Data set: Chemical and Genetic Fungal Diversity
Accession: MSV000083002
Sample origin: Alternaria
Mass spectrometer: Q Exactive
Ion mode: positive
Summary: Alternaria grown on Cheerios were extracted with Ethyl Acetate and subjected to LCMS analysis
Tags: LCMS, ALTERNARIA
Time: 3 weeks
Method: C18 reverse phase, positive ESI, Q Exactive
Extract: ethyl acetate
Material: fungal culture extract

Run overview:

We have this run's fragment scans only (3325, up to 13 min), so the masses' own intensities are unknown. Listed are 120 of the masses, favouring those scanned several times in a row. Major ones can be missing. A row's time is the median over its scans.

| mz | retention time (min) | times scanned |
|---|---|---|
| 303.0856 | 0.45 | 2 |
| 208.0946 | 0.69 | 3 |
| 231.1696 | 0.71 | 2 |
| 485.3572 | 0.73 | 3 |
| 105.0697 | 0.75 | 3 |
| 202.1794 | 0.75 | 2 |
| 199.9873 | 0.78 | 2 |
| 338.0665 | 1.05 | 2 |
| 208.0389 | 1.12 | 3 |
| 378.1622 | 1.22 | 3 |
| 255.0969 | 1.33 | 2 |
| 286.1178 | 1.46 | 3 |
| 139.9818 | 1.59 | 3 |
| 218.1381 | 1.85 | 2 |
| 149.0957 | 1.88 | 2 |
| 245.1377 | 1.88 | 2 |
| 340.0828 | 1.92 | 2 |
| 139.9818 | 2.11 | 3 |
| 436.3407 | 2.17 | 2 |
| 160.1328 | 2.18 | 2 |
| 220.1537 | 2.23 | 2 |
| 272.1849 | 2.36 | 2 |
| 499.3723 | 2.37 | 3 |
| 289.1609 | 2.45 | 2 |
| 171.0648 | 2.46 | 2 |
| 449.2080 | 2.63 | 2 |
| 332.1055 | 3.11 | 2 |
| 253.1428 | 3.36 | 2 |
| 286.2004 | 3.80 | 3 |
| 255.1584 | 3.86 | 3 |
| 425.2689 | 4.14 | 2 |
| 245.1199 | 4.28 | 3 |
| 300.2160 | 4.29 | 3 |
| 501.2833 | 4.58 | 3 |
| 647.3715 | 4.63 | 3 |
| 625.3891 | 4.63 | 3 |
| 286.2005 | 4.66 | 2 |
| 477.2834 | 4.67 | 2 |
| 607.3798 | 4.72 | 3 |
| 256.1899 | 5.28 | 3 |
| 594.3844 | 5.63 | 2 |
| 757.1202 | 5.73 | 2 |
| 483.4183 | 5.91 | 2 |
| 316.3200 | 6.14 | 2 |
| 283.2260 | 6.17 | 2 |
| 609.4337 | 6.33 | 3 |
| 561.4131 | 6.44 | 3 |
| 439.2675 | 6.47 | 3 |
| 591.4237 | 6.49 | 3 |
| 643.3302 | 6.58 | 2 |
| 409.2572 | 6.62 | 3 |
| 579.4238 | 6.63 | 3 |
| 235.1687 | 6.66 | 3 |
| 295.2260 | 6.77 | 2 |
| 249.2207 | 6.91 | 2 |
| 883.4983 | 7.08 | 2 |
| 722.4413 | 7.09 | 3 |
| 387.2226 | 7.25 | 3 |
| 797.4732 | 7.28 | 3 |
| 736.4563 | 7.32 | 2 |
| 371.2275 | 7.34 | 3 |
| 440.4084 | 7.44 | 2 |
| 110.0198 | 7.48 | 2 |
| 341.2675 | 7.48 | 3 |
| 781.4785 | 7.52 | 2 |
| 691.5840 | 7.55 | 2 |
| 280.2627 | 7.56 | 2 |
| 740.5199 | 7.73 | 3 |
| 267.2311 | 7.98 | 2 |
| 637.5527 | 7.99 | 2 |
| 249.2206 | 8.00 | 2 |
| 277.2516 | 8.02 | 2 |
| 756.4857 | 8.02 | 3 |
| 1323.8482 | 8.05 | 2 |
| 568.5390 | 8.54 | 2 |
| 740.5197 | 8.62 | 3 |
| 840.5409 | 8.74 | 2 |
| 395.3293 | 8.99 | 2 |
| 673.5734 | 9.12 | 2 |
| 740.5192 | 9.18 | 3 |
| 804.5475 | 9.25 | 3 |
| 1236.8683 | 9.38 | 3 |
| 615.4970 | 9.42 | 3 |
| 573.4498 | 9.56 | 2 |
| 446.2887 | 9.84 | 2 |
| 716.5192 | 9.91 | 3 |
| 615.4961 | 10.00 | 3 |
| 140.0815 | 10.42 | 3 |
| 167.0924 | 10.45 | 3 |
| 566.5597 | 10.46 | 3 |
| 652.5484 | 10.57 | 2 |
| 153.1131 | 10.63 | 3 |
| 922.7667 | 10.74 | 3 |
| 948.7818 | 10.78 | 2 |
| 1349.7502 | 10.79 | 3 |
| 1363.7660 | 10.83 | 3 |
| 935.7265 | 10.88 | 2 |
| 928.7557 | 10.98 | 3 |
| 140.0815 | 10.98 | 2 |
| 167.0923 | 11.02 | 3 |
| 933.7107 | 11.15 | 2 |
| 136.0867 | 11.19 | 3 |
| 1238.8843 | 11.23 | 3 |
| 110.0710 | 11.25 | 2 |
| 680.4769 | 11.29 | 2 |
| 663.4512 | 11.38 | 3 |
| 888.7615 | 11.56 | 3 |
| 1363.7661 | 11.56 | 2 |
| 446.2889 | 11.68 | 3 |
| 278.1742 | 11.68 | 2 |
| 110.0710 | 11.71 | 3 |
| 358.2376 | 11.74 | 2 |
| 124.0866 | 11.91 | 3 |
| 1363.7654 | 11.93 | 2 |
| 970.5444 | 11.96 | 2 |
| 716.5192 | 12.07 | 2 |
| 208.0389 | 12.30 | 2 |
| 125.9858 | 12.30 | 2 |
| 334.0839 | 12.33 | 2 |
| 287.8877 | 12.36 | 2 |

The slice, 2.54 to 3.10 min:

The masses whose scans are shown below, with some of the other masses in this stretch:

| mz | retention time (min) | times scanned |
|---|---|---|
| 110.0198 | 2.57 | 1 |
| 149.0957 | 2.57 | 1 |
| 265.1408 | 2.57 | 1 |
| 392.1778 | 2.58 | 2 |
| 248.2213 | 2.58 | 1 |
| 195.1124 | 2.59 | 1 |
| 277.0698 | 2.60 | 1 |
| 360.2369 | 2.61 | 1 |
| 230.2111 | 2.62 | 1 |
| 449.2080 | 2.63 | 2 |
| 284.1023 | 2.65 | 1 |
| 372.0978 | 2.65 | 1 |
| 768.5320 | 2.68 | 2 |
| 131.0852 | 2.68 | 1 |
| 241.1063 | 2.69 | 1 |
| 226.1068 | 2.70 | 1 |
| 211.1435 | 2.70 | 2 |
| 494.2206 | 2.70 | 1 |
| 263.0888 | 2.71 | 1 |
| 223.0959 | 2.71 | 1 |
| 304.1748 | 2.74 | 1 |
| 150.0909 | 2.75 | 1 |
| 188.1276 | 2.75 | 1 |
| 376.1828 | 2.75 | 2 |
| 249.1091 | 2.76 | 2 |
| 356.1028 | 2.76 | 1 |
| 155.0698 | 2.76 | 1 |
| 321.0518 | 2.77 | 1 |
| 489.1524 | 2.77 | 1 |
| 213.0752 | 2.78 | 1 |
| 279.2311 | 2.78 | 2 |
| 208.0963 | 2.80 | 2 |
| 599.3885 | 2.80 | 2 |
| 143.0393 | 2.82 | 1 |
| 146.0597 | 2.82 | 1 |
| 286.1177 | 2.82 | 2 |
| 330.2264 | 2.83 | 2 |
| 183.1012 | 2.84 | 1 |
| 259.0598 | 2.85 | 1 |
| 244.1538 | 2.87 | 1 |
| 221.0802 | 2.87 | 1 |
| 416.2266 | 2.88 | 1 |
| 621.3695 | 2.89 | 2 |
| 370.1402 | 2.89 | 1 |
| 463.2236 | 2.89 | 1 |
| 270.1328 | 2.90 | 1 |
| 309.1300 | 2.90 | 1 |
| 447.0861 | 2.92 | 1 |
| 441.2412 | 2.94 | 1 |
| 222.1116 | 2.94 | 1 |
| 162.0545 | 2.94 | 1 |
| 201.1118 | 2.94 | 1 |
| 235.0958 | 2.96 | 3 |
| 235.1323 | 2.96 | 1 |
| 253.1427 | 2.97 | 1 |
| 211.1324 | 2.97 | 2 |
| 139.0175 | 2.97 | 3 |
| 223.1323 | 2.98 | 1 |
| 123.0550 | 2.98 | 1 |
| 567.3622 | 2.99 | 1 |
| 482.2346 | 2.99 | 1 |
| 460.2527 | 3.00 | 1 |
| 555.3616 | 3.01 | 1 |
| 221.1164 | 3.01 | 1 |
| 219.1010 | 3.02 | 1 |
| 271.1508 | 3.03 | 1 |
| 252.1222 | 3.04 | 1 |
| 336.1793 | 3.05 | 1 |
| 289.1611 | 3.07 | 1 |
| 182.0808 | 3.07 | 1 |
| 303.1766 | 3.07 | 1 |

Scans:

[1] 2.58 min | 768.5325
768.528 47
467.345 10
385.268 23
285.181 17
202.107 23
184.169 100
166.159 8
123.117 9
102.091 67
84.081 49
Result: Fragments with one fitting formula: 166.159 C11H20N+, 123.117 C9H15+, 102.091 C5H12NO+, 84.081 C5H10N+.

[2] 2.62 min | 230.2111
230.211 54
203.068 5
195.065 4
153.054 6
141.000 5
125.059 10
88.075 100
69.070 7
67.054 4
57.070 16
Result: Composition C13H28NO2+; not identified further. Estimated probability 0.94.

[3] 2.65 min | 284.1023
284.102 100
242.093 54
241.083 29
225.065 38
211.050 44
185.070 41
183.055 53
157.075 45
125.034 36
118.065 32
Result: Likely formula C15H13N3O3 ([M+H]+, ion C15H14N3O3+). Estimated probability 0.95.
Structure candidates for C15H13N3O3 [M+H]+, most likely first:
1-acetyl-3-(1H-indol-3-ylmethylidene)piperazine-2,5-dione, CC(=O)N1CC(=O)NC(=Cc2c[nH]c3ccccc23)C1=O (0.08)
CC(=O)C1NC(=O)C(=Cc2c[nH]c3ccccc23)NC1=O (in silico) (0.05)
none of these (0.87)

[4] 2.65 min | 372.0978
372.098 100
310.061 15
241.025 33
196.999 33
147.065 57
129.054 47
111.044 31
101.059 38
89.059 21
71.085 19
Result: Fragments with one fitting formula: 147.065 C6H11O4+, 129.054 C6H9O3+, 111.044 C6H7O2+, 101.059 C5H9O2+, 89.059 C4H9O2+. Candidate ion formulas, none certain: C16H19N3NaO4S+ 0.26.

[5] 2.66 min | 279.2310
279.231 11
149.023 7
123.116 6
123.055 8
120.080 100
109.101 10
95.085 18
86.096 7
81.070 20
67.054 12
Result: Fragments with one fitting formula: 109.101 C8H13+, 95.085 C7H11+, 86.096 C5H12N+, 81.070 C6H9+, 67.054 C5H7+.

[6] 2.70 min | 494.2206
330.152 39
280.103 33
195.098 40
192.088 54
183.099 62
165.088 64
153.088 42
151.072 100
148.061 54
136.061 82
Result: Fragments with one fitting formula: 148.061 C6H6N5+, 136.061 C5H6N5+.

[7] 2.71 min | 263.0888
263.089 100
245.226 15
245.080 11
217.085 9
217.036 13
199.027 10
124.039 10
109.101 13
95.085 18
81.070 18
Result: Precursor loses H2O to 245.080. Tentative composition C12H16NaO5+. Estimated probability 0.56.

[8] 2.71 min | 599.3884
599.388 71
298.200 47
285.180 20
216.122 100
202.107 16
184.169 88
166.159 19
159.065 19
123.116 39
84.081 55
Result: Tentative composition C31H55N2O9+. Estimated probability 0.67.

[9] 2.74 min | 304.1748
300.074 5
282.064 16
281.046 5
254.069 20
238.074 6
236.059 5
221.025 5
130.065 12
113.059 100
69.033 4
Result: [M+NH4]+ of C14H22O6; best candidate, uncertain: C=C(C)C(=O)OCCOCCOCCOC(=O)C(=C)C. Estimated probability 0.62. Likely class: Carboxylic acids and derivatives.
Structure candidates for C14H22O6 [M+NH4]+, most likely first:
C=C(C)C(=O)OCCOCCOCCOC(=O)C(=C)C (0.62)
none of these (0.38)

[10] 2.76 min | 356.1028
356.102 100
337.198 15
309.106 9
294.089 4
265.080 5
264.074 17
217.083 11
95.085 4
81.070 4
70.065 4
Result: Fragments with one fitting formula: 95.085 C7H11+, 81.070 C6H9+, 70.065 C4H8N+.

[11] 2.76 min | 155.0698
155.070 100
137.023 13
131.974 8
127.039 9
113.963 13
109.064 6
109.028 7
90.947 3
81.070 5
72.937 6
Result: Precursor loses C2H4 to 127.039, CH2O2 to 109.064, C2H6O to 109.028, C2H2O3 to 81.070. Tentative composition C8H11O3+.

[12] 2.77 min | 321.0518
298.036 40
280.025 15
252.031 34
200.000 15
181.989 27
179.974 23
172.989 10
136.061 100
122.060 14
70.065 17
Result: Probably not a sample metabolite as such: iron adduct ion, FeC13H17N2O4+. Estimated probability 0.72.

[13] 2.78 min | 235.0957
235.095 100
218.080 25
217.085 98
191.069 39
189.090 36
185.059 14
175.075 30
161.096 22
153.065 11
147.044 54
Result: Precursor loses H2O to 217.085, CH2O2 to 189.090, C2H4O2 to 175.075, C2H2O3 to 161.096. Likely formula C13H14O4 ([M+H]+, ion C13H15O4+). Estimated probability 0.83.
Structure candidates for C13H14O4 [M+H]+, most likely first:
O=C(C=Cc1ccc(O)cc1)OCC=CCO (in silico) (0.09)
Coixinden B, COC1=CC(O)(C(C)=O)c2ccc(OC)cc21 (0.04)
none of these (0.87)

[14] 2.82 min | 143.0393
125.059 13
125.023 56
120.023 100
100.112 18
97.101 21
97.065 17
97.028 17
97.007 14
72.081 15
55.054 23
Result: Fragments with one fitting formula: 97.065 C6H9O+.

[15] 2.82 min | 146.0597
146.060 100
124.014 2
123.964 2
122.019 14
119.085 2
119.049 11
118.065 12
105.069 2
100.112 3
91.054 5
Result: Precursor loses HCN to 119.049, CO to 118.065. Tentative composition C9H8NO+. Estimated probability 0.88.

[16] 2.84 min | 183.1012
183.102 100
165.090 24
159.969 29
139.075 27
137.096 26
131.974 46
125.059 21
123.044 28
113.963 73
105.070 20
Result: Precursor loses H2O to 165.090, CH2O2 to 137.096. Likely formula C10H14O3 ([M+H]+, ion C10H15O3+). Estimated probability 0.78.

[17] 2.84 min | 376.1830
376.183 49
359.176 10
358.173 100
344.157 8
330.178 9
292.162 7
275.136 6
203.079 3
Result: Precursor loses H2O to 358.173. Tentative composition C17H27N3NaO5+. Estimated probability 0.68.

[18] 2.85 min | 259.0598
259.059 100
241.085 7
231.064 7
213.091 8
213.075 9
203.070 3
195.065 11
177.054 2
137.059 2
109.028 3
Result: Precursor loses CO to 231.064. Likely formula C14H10O5 ([M+H]+, ion C14H11O5+).

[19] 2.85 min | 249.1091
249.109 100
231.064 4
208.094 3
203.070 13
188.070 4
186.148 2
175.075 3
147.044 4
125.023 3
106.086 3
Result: Composition C12H18NaO4+; not identified further. This ion alone may not settle the call.

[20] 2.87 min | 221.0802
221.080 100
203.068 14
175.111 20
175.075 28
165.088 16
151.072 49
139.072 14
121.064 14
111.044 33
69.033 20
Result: Precursor loses CH2O2 to 175.075. Composition C12H13O4+; not identified further. This scan alone may not settle the call. Estimated probability 0.97.

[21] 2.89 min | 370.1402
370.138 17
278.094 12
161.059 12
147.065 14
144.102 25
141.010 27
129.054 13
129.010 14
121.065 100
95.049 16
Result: Likely formula C18H24ClNO5 ([M+H]+, ion C18H25ClNO5+). Estimated probability 0.77.

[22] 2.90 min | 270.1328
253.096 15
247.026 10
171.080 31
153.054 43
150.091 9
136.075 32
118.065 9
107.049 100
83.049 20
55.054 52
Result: Composition C13H20NO5+; not identified further. Estimated probability 0.99.

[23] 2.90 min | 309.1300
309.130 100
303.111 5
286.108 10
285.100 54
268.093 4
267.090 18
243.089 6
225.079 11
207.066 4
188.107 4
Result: Tentative composition C14H22NaO6+. The call may need more than this one scan.

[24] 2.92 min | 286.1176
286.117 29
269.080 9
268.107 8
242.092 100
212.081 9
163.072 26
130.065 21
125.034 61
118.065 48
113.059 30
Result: Likely formula C15H15N3O3 ([M+H]+, ion C15H16N3O3+). Estimated probability 0.84.
Structure candidates, most likely first:
CC(O)C1NC(=O)C(=Cc2c[nH]c3ccccc23)NC1=O as [M+H]+ (in silico) (0.11)
CC(O)C1NC(=O)C2CC3(O)c4ccccc4NC3N2C1=O as [M+H-H2O]+ (0.05)
3-(3-hydroxypropylamino)-4-(1H-indol-3-yl)pyrrole-2,5-dione, O=C1NC(=O)C(c2c[nH]c3ccccc23)=C1NCCCO as [M+H]+ (0.04)
none of these (0.80)

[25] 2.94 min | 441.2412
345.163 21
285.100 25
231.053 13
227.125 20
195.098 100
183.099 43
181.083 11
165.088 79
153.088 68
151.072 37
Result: No confident match or formula.

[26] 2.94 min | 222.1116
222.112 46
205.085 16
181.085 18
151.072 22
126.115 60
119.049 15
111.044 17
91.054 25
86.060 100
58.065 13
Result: Precursor loses NH3 to 205.085. Likely formula C12H15NO3 ([M+H]+, ion C12H16NO3+). Estimated probability 0.72.

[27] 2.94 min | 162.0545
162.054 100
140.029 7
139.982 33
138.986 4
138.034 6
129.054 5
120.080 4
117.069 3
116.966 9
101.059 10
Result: Tentative composition C9H8NO2+.

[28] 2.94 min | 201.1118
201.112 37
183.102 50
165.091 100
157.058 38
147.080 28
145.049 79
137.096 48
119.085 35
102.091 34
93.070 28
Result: Precursor loses H2O to 183.102, 2 H2O to 165.091, C4H8 to 145.049, CH2O2 + H2O to 137.096. Fragments with one fitting formula: 145.049 C6H9O4+, 137.096 C9H13O+, 93.070 C7H9+.

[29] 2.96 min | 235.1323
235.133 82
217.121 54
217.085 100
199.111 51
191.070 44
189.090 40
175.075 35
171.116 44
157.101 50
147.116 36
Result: Precursor loses H2O to 217.121, 2 H2O to 199.111, C2H6O to 189.090, CH2O2 + H2O to 171.116. Composition C14H19O3+; not identified further. Estimated probability 1.00.

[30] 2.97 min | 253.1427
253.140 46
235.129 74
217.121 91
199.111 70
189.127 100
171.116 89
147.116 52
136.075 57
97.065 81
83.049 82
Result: Precursor loses 2 H2O to 217.121, 3 H2O to 199.111, CH2O2 + H2O to 189.127. Fragments with one fitting formula: 147.116 C11H15+, 97.065 C6H9O+, 83.049 C5H7O+.

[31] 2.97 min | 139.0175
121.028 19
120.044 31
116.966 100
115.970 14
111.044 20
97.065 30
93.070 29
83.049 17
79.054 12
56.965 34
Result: No annotation.

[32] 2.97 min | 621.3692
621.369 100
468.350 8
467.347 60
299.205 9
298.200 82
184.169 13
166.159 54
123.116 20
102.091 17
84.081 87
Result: Fragments with one fitting formula: 166.159 C11H20N+, 123.116 C9H15+, 102.091 C5H12NO+, 84.081 C5H10N+. Candidate ion formulas, none certain: C28H53N4O11+ 0.10.

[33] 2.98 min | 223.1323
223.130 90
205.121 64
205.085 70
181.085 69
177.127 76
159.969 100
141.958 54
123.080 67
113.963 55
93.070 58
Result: Precursor loses H2O to 205.121, C3H6 to 181.085, CH2O2 to 177.127. Fragments with one fitting formula: 123.080 C8H11O+, 93.070 C7H9+.

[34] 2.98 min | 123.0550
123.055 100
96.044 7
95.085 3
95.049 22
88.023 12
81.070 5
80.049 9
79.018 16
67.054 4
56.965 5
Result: Precursor loses HCN to 96.044, HNCO to 80.049. Composition C6H7N2O+; not identified further.

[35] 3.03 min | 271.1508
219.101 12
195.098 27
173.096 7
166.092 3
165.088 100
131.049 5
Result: Composition C10H19N6O3+; not identified further. This ion alone may not settle the call. Estimated probability 0.93.

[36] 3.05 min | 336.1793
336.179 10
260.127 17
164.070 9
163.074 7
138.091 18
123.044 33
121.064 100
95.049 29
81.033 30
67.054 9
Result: Likely formula C18H25NO5 ([M+H]+, ion C18H26NO5+). Estimated probability 0.88. Likely class: Phenols.

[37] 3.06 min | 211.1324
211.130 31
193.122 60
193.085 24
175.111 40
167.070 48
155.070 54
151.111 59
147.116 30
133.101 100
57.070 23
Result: Level 2: Jasmonic acid | C12H18O3 | [M+H]+ | CCC=CCC1C(=O)CCC1CC(=O)O No standard was run, so an isomer is possible. Class: Lipids and lipid-like molecules / Fatty Acyls.

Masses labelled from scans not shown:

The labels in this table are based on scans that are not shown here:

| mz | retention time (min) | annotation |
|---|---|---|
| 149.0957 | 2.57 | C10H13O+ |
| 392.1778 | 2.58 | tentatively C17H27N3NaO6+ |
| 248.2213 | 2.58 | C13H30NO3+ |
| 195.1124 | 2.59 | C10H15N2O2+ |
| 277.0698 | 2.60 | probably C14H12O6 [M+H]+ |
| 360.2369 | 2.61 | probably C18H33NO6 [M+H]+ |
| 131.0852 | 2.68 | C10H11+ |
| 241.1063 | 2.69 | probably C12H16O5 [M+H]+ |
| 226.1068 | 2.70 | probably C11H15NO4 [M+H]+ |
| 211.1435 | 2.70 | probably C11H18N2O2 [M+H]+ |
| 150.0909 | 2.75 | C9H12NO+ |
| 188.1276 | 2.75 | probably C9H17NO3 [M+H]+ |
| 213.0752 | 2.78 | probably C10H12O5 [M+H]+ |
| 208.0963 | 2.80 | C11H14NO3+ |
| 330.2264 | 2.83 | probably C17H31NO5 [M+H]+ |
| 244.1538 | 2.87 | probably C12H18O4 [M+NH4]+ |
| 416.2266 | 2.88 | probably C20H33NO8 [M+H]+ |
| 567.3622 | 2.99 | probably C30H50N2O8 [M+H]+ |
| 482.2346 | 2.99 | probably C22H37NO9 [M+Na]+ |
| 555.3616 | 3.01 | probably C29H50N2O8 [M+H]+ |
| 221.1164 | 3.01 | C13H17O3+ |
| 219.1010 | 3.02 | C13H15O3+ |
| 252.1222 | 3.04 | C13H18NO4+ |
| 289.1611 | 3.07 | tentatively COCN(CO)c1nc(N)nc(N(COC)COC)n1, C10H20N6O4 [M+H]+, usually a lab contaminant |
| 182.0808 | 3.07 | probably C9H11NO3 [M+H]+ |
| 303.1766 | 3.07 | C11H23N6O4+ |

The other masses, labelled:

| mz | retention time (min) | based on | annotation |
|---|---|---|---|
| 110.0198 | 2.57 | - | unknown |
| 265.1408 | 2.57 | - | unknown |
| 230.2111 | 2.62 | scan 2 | C13H28NO2+ |
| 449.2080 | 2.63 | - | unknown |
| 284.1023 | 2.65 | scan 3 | probably C15H13N3O3 [M+H]+ |
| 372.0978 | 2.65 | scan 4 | unknown |
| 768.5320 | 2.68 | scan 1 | unknown |
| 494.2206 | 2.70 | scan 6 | unknown |
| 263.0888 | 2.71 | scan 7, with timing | probably [M+Na]+ of the molecule that gives 241.1063 (C12H16O5) |
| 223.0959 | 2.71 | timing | probably [M+H-H2O]+ of the molecule that gives 241.1063 (C12H16O5) |
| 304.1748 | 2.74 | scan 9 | tentatively C=C(C)C(=O)OCCOCCOCCOC(=O)C(=C)C, C14H22O6 [M+NH4]+, usually a lab contaminant |
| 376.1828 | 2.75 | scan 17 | tentatively C17H27N3NaO5+ |
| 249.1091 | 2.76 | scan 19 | probably C12H18NaO4+ |
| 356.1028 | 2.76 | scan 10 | unknown |
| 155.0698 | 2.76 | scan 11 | tentatively C8H11O3+ |
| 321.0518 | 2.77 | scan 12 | probably an iron adduct ion |
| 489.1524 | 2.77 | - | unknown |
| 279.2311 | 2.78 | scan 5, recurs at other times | unknown (perhaps background, or a peak's tail) |
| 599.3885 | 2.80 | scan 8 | tentatively C31H55N2O9+ |
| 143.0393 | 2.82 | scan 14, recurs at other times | unknown (perhaps background, or a peak's tail) |
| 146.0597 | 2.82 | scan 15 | tentatively C9H8NO+ |
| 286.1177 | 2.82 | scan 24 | probably C15H15N3O3 [M+H]+ |
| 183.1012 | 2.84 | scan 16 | probably C10H14O3 [M+H]+ |
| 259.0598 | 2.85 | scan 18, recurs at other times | probably C14H10O5 [M+H]+ (perhaps background, or a peak's tail) |
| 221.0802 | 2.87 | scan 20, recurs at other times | probably C12H13O4+ (perhaps background, or a peak's tail) |
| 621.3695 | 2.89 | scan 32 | unknown |
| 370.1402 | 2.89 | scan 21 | probably C18H24ClNO5 [M+H]+ |
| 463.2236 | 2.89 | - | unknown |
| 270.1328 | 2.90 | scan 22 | C13H20NO5+ |
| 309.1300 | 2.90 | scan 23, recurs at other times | tentatively C14H22NaO6+ (perhaps background, or a peak's tail) |
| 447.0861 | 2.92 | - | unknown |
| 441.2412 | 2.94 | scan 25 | unknown |
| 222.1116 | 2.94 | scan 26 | probably C12H15NO3 [M+H]+ |
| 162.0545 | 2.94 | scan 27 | tentatively C9H8NO2+ |
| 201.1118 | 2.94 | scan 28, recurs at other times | unknown (perhaps background, or a peak's tail) |
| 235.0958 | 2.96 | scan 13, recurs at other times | probably C13H14O4 [M+H]+ (perhaps background, or a peak's tail) |
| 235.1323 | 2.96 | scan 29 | C14H19O3+ |
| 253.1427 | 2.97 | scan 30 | unknown |
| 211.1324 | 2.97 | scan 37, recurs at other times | putatively Jasmonic acid, C12H18O3 [M+H]+ (perhaps background, or a peak's tail) |
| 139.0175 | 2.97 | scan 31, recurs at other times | unknown (perhaps background, or a peak's tail) |
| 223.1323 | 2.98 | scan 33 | unknown |
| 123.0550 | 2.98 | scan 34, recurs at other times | probably C6H7N2O+ (perhaps background, or a peak's tail) |
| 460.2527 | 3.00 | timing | probably [M+H]+ of the molecule that gives 482.2346 (C22H37NO9) |
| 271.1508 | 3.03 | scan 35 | probably C10H19N6O3+ |
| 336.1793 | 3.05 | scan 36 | probably C18H25NO5 [M+H]+ |

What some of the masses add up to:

- At 2.69 min, 3 masses probably come from one molecule, C12H16O5: 241.1063 [M+H]+, 263.0888 [M+Na]+ and 223.0959 [M+H-H2O]+.
- At 2.99 min, 2 masses probably come from one molecule, C22H37NO9: 482.2346 [M+Na]+ and 460.2527 [M+H]+.